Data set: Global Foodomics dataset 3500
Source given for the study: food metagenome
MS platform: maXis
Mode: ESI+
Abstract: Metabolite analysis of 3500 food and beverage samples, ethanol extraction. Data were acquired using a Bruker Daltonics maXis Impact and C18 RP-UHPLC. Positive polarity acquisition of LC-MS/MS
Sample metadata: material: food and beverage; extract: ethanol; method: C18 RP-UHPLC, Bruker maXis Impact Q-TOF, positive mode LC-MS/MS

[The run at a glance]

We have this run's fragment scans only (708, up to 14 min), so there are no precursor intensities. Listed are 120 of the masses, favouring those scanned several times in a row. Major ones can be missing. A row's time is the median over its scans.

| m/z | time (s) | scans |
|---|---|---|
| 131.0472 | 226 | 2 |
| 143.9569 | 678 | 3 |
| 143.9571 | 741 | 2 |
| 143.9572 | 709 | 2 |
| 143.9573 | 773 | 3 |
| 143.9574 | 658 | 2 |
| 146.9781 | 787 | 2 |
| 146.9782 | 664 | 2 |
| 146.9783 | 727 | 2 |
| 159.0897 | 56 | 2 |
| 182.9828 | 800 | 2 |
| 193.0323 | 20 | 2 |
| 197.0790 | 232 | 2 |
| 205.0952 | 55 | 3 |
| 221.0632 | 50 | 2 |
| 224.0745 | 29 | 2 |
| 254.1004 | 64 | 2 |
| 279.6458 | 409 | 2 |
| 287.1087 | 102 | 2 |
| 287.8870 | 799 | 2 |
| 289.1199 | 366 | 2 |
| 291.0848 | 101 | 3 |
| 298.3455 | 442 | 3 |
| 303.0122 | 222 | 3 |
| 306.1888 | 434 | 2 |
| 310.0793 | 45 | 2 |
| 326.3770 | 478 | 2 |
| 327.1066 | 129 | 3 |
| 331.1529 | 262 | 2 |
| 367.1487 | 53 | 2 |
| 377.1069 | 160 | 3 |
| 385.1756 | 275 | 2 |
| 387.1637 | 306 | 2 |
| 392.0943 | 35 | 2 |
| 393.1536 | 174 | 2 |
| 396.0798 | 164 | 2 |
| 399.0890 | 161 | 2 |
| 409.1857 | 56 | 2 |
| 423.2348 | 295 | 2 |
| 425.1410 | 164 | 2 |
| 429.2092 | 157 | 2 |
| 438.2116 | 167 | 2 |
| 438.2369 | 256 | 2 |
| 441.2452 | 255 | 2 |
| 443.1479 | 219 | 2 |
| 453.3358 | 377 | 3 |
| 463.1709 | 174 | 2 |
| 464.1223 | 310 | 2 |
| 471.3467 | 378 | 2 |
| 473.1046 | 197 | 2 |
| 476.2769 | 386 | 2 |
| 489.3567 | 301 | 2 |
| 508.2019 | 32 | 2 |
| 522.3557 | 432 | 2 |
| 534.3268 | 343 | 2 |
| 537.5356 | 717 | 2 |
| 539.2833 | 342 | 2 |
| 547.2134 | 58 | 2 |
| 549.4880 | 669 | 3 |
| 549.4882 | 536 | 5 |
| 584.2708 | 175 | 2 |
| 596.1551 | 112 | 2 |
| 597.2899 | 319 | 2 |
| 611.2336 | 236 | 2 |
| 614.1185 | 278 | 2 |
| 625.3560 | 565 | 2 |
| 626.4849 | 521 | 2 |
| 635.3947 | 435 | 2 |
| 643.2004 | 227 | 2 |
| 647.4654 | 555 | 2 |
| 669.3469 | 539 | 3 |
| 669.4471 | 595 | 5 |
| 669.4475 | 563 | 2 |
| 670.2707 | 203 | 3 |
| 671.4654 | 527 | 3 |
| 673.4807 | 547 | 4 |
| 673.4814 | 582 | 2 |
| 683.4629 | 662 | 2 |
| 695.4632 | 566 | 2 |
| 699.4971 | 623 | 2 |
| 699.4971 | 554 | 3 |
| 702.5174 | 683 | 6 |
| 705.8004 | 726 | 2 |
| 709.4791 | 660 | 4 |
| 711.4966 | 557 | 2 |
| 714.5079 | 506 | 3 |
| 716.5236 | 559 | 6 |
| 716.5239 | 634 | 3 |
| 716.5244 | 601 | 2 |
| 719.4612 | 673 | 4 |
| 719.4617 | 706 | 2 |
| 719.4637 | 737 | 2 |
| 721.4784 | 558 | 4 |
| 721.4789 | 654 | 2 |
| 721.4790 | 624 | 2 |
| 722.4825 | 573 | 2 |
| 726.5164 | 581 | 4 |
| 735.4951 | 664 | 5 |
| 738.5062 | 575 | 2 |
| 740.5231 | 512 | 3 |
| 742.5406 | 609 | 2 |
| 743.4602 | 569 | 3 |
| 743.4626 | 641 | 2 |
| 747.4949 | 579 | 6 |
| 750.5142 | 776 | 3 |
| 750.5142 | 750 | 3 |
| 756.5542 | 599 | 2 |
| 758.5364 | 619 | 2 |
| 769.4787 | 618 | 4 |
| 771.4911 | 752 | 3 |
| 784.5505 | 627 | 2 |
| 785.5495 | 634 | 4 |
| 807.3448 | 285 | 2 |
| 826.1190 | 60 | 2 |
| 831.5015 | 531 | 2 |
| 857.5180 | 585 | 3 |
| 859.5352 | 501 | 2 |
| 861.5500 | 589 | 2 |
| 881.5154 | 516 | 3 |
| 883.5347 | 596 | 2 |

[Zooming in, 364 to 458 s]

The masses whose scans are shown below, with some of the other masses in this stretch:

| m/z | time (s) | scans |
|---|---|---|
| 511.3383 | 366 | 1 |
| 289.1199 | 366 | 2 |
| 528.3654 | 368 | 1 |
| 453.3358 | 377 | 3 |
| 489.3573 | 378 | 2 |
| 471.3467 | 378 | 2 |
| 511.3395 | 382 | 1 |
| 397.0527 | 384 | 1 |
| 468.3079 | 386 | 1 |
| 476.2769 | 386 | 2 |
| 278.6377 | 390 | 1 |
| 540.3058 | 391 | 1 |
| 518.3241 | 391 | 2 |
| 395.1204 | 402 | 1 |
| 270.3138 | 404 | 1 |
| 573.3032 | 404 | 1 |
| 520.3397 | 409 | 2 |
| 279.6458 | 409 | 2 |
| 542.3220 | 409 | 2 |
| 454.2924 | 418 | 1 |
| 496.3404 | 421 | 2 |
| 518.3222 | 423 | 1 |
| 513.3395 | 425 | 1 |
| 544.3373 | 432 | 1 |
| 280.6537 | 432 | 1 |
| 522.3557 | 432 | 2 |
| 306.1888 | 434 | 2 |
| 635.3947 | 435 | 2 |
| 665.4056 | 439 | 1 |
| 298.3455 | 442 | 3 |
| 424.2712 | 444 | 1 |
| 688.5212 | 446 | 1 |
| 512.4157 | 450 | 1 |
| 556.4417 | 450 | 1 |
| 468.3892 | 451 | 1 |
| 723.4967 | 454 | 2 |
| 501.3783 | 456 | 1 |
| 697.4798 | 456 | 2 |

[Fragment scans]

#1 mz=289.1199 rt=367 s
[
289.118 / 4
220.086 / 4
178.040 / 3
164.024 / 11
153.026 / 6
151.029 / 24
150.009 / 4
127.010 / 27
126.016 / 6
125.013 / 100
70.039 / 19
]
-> Tentative: Myclobutanil (C15H17ClN4, [M+H]+), CCCCC(C#N)(Cn1cncn1)c1ccc(Cl)cc1, or a close isomer.
Fragment ions:
- m/z 289.118 precursor
- m/z 178.040 C10H9ClN+
- m/z 164.024 C9H7ClN+
- m/z 150.009 C8H5ClN+
- m/z 125.013 C7H6Cl+

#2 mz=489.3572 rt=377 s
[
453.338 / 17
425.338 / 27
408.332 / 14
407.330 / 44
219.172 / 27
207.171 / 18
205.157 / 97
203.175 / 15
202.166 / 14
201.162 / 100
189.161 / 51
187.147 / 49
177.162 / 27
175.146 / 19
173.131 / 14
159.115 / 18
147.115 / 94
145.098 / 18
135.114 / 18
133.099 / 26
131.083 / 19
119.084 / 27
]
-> Formula C30H48O5, ion [M+H]+. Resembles euscaphic acid (CC1CCC2(C(=O)O)CCC3(C)C(=CCC4C5(C)CC(O)C(O)C(C)(C)C5CCC43C)C2C1(C)O) but not peak for peak; possibly an isomer.
Fragment ions:
- m/z 425.338 C29H45O2+ loss of CH2O2 + H2O
- m/z 407.330 C29H43O+
- m/z 219.172 C15H23O+
- m/z 207.171 C14H23O+
- m/z 205.157 C14H21O+
- m/z 201.162 C15H21+
- m/z 189.161 C14H21+
- m/z 187.147 C14H19+
- m/z 177.162 C13H21+
- m/z 175.146 C13H19+
- m/z 173.131 C13H17+
- m/z 159.115 C12H15+
- m/z 147.115 C11H15+
- m/z 145.098 C11H13+
- m/z 135.114 C10H15+
- m/z 133.099 C10H13+
- m/z 131.083 C10H11+
- m/z 119.084 C9H11+

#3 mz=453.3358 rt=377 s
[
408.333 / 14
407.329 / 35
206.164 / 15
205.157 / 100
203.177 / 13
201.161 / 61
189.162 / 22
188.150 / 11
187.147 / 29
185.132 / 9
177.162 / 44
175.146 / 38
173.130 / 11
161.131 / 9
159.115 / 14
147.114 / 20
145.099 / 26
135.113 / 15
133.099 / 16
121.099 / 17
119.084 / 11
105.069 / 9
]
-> Appears at about the same time as scan 2, and the two masses fit one molecule, C30H48O5, as [M+H]+ there and [M+H-2H2O]+ here. The ion is then C30H45O3+.
Fragment ions:
- m/z 407.329 C29H43O+ loss of CH2O2
- m/z 205.157 C14H21O+
- m/z 203.177 C15H23+
- m/z 201.161 C15H21+
- m/z 189.162 C14H21+
- m/z 187.147 C14H19+
- m/z 185.132 C14H17+
- m/z 177.162 C13H21+
- m/z 175.146 C13H19+
- m/z 173.130 C13H17+
- m/z 161.131 C12H17+
- m/z 159.115 C12H15+
- m/z 147.114 C11H15+
- m/z 145.099 C11H13+
- m/z 135.113 C10H15+
- m/z 133.099 C10H13+
- m/z 121.099 C9H13+
- m/z 119.084 C9H11+
- m/z 105.069 C8H9+

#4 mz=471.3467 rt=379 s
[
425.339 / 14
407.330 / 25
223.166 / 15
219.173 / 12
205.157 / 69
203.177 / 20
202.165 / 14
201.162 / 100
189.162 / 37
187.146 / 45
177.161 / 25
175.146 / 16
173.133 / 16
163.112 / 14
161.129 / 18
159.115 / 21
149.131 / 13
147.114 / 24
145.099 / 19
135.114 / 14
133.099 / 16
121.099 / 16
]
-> Appears at about the same time as scan 2, and together they fit one molecule, C30H48O5, as [M+H]+ there and [M+H-H2O]+ here. That would make the ion C30H47O4+.
Fragment ions:
- m/z 425.339 C29H45O2+ loss of CH2O2
- m/z 407.330 C29H43O+ loss of CH2O2 + H2O
- m/z 223.166 C14H23O2+
- m/z 219.173 C15H23O+
- m/z 205.157 C14H21O+
- m/z 203.177 C15H23+
- m/z 201.162 C15H21+
- m/z 189.162 C14H21+
- m/z 187.146 C14H19+
- m/z 177.161 C13H21+
- m/z 175.146 C13H19+
- m/z 173.133 C13H17+
- m/z 163.112 C11H15O+
- m/z 161.129 C12H17+
- m/z 159.115 C12H15+
- m/z 149.131 C11H17+
- m/z 147.114 C11H15+
- m/z 145.099 C11H13+
- m/z 135.114 C10H15+
- m/z 133.099 C10H13+
- m/z 121.099 C9H13+

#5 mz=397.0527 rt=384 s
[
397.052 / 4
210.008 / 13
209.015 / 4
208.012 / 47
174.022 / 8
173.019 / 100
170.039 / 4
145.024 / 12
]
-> [M+H]+ of Fluopyram (C16H11ClF6N2O); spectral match. O=C(NCCc1ncc(C(F)(F)F)cc1Cl)c1ccccc1C(F)(F)F.
Fragment ions:
- m/z 397.052 precursor
- m/z 208.012 C8H6ClF3N+
- m/z 145.024 C7H4F3+

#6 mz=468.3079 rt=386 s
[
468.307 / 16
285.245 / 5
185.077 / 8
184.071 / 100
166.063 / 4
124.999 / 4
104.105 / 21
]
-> Level 3: LPC 14:0 | C22H46NO7P | [M+H]+.
Fragment ions:
- m/z 468.307 precursor
- m/z 124.999 C2H6O4P+
- m/z 104.105 C5H14NO+

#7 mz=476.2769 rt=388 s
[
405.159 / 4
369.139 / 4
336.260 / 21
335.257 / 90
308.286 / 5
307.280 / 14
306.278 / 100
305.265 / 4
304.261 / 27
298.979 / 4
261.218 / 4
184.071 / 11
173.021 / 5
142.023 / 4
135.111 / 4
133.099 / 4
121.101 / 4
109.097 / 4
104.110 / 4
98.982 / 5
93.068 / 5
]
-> Ion formula C23H43NO7P+; adduct and structure open. (p = 1.00).
Fragment ions:
- m/z 335.257 C21H35O3+
- m/z 306.278 C20H36NO+
- m/z 304.261 C20H34NO+
- m/z 133.099 C10H13+
- m/z 98.982 H4O4P+
- m/z 93.068 C7H9+

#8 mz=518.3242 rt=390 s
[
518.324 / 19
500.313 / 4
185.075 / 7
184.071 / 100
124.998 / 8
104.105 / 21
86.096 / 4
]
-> lysophosphatidylcholine; LPC 18:3; C26H48NO7P; [M+H]+.
Fragment ions:
- m/z 518.324 precursor
- m/z 124.998 C2H6O4P+
- m/z 104.105 C5H14NO+

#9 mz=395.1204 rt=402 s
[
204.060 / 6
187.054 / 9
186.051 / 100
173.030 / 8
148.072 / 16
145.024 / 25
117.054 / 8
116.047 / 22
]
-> Neutral formula C19H17F3N2O4 ([M+H]+); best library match Trifloxystrobin CGA 321113, SMILES CON=C(C(=O)O)c1ccccc1CON=C(C)c1cccc(C(F)(F)F)c1.
Fragment ions:
- m/z 186.051 C9H7F3N+
- m/z 173.030 C7H4F3N2+
- m/z 148.072 C9H10NO+
- m/z 117.054 C5H9O3+

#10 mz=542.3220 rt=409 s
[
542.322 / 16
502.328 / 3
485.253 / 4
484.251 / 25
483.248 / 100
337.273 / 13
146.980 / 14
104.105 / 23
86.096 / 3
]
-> Likely formula C26H50NO7P ([M+Na]+, ion C26H50NNaO7P+). (p = 0.99).
Fragment ions:
- m/z 483.248 C23H41NaO7P+ loss of C3H9N
- m/z 146.980 C2H5NaO4P+
- m/z 104.105 C5H14NO+

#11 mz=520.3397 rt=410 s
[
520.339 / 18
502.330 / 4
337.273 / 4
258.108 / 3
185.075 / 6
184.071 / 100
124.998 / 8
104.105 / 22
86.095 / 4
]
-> Elutes with scan 10, and the two masses fit one molecule, C26H50NO7P, as [M+Na]+ there and [M+H]+ here. [M+H]+ of LPC 18:2, C26H50NO7P (rule-based lipid annotation).
Fragment ions:
- m/z 520.339 precursor
- m/z 184.071 C5H15NO4P+
- m/z 124.998 C2H6O4P+
- m/z 104.105 C5H14NO+
- m/z 86.095 C5H12N+

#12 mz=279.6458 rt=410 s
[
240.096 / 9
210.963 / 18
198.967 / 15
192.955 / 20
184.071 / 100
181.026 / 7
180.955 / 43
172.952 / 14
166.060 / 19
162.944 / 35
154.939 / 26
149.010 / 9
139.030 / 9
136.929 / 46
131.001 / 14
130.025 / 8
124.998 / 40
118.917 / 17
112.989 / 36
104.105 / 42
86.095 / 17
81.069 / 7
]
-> Likely inorganic or metal-containing ion. A better scan would help confirm this. (p = 0.77)

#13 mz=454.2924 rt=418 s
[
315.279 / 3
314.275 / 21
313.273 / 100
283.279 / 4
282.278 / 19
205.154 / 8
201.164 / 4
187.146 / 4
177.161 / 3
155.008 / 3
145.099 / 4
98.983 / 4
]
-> LPE 16:0, C21H44NO7P, [M+H]+; lysophosphatidylethanolamine by its class-specific fragments.
Fragment ions:
- m/z 313.273 C19H37O3+
- m/z 282.278 C18H36NO+

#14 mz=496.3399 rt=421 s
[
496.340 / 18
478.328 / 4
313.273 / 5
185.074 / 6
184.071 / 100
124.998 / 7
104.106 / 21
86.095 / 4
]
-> Level 3: LPC 16:0 | C24H50NO7P | [M+H]+.
Fragment ions:
- m/z 496.340 precursor
- m/z 124.998 C2H6O4P+
- m/z 104.106 C5H14NO+

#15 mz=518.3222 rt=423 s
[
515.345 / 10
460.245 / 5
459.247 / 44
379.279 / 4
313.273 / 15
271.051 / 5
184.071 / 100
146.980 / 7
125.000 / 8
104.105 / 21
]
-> Appears at about the same time as scan 14, and the two masses fit one molecule, C24H50NO7P, as [M+H]+ there and [M+Na]+ here. So this ion is probably C24H50NNaO7P+.
Fragment ions:
- m/z 459.247 C21H41NaO7P+ loss of C3H9N
- m/z 146.980 C2H5NaO4P+
- m/z 104.105 C5H14NO+

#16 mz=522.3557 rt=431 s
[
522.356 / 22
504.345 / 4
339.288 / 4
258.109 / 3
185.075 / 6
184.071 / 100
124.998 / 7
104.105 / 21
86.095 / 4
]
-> Level 3: LPC 18:1 | C26H52NO7P | [M+H]+.
Fragment ions:
- m/z 522.356 precursor
- m/z 184.071 C5H15NO4P+
- m/z 124.998 C2H6O4P+
- m/z 104.105 C5H14NO+

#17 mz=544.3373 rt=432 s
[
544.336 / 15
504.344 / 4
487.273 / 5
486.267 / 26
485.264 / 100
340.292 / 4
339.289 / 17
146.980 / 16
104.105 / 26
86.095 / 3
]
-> Comes out with scan 16, and together they fit one molecule, C26H52NO7P, as [M+H]+ there and [M+Na]+ here. The ion is then C26H52NNaO7P+.
Fragment ions:
- m/z 485.264 C23H43NaO7P+ loss of C3H9N
- m/z 146.980 C2H5NaO4P+
- m/z 104.105 C5H14NO+

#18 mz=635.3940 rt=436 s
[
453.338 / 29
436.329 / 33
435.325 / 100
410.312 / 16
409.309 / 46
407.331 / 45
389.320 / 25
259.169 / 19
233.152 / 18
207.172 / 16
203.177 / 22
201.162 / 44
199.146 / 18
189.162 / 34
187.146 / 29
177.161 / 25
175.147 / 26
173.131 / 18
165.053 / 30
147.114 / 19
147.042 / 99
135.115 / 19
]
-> Likely formula C39H54O7 ([M+H]+, ion C39H55O7+). (p = 0.96).
Fragment ions:
- m/z 259.169 C17H23O2+
- m/z 233.152 C15H21O2+
- m/z 207.172 C14H23O+
- m/z 203.177 C15H23+
- m/z 201.162 C15H21+
- m/z 199.146 C15H19+
- m/z 189.162 C14H21+
- m/z 187.146 C14H19+
- m/z 177.161 C13H21+
- m/z 175.147 C13H19+
- m/z 173.131 C13H17+
- m/z 165.053 C9H9O3+
- m/z 147.114 C11H15+
- m/z 147.042 C9H7O2+
- m/z 135.115 C10H15+

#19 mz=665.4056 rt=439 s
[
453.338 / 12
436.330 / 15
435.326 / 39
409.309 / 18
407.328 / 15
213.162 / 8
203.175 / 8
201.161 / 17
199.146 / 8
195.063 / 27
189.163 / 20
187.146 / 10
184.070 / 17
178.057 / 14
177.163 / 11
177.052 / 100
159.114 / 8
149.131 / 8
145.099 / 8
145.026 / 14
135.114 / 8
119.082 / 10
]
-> [M+H]+ of C40H56O8; a weak lead is 3-O-trans-Feruloyleuscaphic acid, COc1cc(C=CC(=O)OC2C(O)CC3(C)C(CCC4(C)C3CC=C3C5C(C(=O)O)(CCC(C)C5(C)O)CCC34C)C2(C)C)ccc1O or something close to it. (p = 0.52).
Possible structures for C40H56O8 [M+H]+ (probability):
- 3-O-trans-Feruloyleuscaphic acid, COc1cc(C=CC(=O)OC2C(O)CC3(C)C(CCC4(C)C3CC=C3C5C(C(=O)O)(CCC(C)C5(C)O)CCC34C)C2(C)C)ccc1O (0.14)
- COc1cc(C=CC(=O)OCC2(C)C(O)CCC3(C)C2CCC2(C)C3CC=C3C4C(C(=O)O)(CCC(C)C4(C)O)CCC32C)ccc1O (0.13)
- not listed (0.73)
Fragment ions:
- m/z 435.326 C23H47O7+
- m/z 213.162 C16H21+
- m/z 203.175 C15H23+
- m/z 201.161 C15H21+
- m/z 199.146 C15H19+
- m/z 195.063 C10H11O4+
- m/z 189.163 C14H21+
- m/z 187.146 C14H19+
- m/z 177.163 C13H21+
- m/z 177.052 C10H9O3+
- m/z 159.114 C12H15+
- m/z 149.131 C11H17+
- m/z 145.099 C11H13+
- m/z 145.026 C9H5O2+
- m/z 135.114 C10H15+

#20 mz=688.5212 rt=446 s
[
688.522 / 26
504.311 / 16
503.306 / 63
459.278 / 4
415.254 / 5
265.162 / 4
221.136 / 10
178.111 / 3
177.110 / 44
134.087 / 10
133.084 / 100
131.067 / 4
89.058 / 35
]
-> Likely formula C34H70O12 ([M+NH4]+, ion C34H74NO12+). (p = 0.76).
Fragment ions:
- m/z 503.306 C22H47O12+
- m/z 415.254 C18H39O10+
- m/z 265.162 C12H25O6+
- m/z 221.136 C10H21O5+
- m/z 177.110 C8H17O4+
- m/z 133.084 C6H13O3+
- m/z 89.058 C4H9O2+

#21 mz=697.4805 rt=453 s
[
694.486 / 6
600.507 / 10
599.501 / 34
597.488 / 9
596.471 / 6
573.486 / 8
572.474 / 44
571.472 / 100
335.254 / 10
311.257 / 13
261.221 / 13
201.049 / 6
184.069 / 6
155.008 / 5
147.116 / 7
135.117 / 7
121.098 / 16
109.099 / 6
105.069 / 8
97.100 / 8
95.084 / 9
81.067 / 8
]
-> [M+H]+ of C39H69O8P; a weak lead is CCC=CCC=CCC=CCCCCCCCC(=O)OC(COC(=O)CCCCCCCC=CCCCCCC)COP(=O)(O)OCC or something close to it. (p = 0.52).
Possible structures for C39H69O8P [M+H]+ (probability):
- CCC=CCC=CCC=CCCCCCCCC(=O)OC(COC(=O)CCCCCCCC=CCCCCCC)COP(=O)(O)OCC (0.32)
- CCC=CCC=CCC=CCCCCCCCC(=O)OCC(COP(=O)(O)OCC)OC(=O)CCCCCCCC=CCCCCCC (in silico) (0.05)
- not listed (0.63)
Fragment ions:
- m/z 599.501 C39H67O4+ loss of H3PO4
- m/z 573.486 C37H65O4+
- m/z 335.254 C21H35O3+
- m/z 311.257 C19H35O3+
- m/z 261.221 C18H29O+
- m/z 201.049 C5H14O6P+
- m/z 155.008 C3H8O5P+
- m/z 147.116 C11H15+
- m/z 109.099 C8H13+
- m/z 105.069 C8H9+
- m/z 97.100 C7H13+
- m/z 95.084 C7H11+
- m/z 81.067 C6H9+

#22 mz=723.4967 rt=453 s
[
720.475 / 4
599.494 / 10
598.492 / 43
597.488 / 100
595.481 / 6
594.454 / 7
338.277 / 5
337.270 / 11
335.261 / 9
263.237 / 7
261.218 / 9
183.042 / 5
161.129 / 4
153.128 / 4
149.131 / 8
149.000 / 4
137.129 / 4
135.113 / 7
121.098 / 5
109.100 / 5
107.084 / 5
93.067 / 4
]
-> Likely formula C41H71O8P ([M+H]+, ion C41H72O8P+).

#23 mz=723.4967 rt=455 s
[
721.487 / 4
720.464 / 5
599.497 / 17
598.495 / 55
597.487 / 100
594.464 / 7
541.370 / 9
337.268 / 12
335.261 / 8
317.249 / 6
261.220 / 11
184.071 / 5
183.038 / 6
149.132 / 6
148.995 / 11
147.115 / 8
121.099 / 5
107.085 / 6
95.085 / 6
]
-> Low-mass fragments fit 149.132 C11H17+, 95.085 C7H11+.

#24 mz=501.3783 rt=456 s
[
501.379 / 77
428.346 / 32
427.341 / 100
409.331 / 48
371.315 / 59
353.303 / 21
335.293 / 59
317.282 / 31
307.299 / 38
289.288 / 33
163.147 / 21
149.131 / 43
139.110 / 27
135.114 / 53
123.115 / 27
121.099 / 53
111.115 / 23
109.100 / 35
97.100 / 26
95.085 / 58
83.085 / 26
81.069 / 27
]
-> Low-mass fragments fit 111.115 C8H15+, 97.100 C7H13+, 83.085 C6H11+. Candidate ion formulas, none certain: C28H53O7+, score 0.50.

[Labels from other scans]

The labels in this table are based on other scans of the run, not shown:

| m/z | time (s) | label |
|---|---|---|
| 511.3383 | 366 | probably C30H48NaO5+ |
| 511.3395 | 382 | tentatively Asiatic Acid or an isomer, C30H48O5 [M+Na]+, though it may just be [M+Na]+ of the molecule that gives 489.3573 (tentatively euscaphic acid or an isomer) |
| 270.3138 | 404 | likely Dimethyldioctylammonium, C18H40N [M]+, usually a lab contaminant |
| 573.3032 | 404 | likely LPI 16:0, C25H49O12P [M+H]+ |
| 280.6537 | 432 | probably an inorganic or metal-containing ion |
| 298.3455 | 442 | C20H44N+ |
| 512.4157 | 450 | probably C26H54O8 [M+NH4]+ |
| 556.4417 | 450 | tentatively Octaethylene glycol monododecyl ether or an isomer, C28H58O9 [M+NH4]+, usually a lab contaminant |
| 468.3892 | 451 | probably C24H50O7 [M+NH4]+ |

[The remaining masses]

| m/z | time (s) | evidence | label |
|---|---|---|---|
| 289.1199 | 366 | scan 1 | tentatively Myclobutanil or an isomer, C15H17ClN4 [M+H]+ |
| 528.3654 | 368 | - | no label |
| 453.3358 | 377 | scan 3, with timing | probably [M+H-2H2O]+ of the molecule that gives 489.3573 (tentatively euscaphic acid or an isomer) |
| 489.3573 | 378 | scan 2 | tentatively euscaphic acid or an isomer, C30H48O5 [M+H]+ |
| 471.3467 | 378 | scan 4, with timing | probably [M+H-H2O]+ of the molecule that gives 489.3573 (tentatively euscaphic acid or an isomer) |
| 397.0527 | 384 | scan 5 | putatively Fluopyram, C16H11ClF6N2O [M+H]+ |
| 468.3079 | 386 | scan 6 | LPC 14:0, C22H46NO7P [M+H]+ |
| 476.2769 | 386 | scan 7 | C23H43NO7P+ |
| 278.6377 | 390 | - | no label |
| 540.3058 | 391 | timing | probably [M+Na]+ of the molecule that gives 518.3241 (LPC 18:3) |
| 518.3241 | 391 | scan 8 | LPC 18:3, C26H48NO7P [M+H]+ |
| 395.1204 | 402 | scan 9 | putatively Trifloxystrobin CGA 321113, C19H17F3N2O4 [M+H]+ |
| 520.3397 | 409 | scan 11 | LPC 18:2, C26H50NO7P [M+H]+ |
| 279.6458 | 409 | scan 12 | probably an inorganic or metal-containing ion |
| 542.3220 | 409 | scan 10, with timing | probably [M+Na]+ of the molecule that gives 520.3397 (LPC 18:2) |
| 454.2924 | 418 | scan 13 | LPE 16:0, C21H44NO7P [M+H]+ |
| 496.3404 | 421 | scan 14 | LPC 16:0, C24H50NO7P [M+H]+ |
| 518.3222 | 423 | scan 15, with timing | probably [M+Na]+ of the molecule that gives 496.3404 (LPC 16:0) |
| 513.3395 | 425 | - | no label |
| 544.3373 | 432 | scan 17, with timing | probably [M+Na]+ of the molecule that gives 522.3557 (LPC 18:1) |
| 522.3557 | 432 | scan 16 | LPC 18:1, C26H52NO7P [M+H]+ |
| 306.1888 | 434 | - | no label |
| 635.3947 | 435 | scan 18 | probably C39H54O7 [M+H]+ |
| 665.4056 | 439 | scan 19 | tentatively 3-O-trans-Feruloyleuscaphic acid or an isomer, C40H56O8 [M+H]+ |
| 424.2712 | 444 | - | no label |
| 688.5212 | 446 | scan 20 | probably C34H70O12 [M+NH4]+ |
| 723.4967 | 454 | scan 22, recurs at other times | probably C41H71O8P [M+H]+ (perhaps background, or a peak's tail) |
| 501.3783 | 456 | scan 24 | no label |
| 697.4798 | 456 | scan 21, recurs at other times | tentatively CCC=CCC=CCC=CCCCCCCCC(=O)OC(COC(=O)CCCCCCCC=CCCCCCC)COP(=O)(O)OCC or an isomer, C39H69O8P [M+H]+ (perhaps background, or a peak's tail) |

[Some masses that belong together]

- At 378 s, 3 masses probably come from one molecule, tentatively euscaphic acid or an isomer (C30H48O5): 489.3573 [M+H]+, 471.3467 [M+H-H2O]+ and 453.3358 [M+H-2H2O]+.
- At 391 s, 2 masses probably come from one molecule, LPC 18:3 (C26H48NO7P): 518.3241 [M+H]+ and 540.3058 [M+Na]+.
- At 409 s, 2 masses probably come from one molecule, LPC 18:2 (C26H50NO7P): 520.3397 [M+H]+ and 542.3220 [M+Na]+.
- At 421 s, 2 masses probably come from one molecule, LPC 16:0 (C24H50NO7P): 496.3404 [M+H]+ and 518.3222 [M+Na]+.
- At 432 s, 2 masses probably come from one molecule, LPC 18:1 (C26H52NO7P): 522.3557 [M+H]+ and 544.3373 [M+Na]+.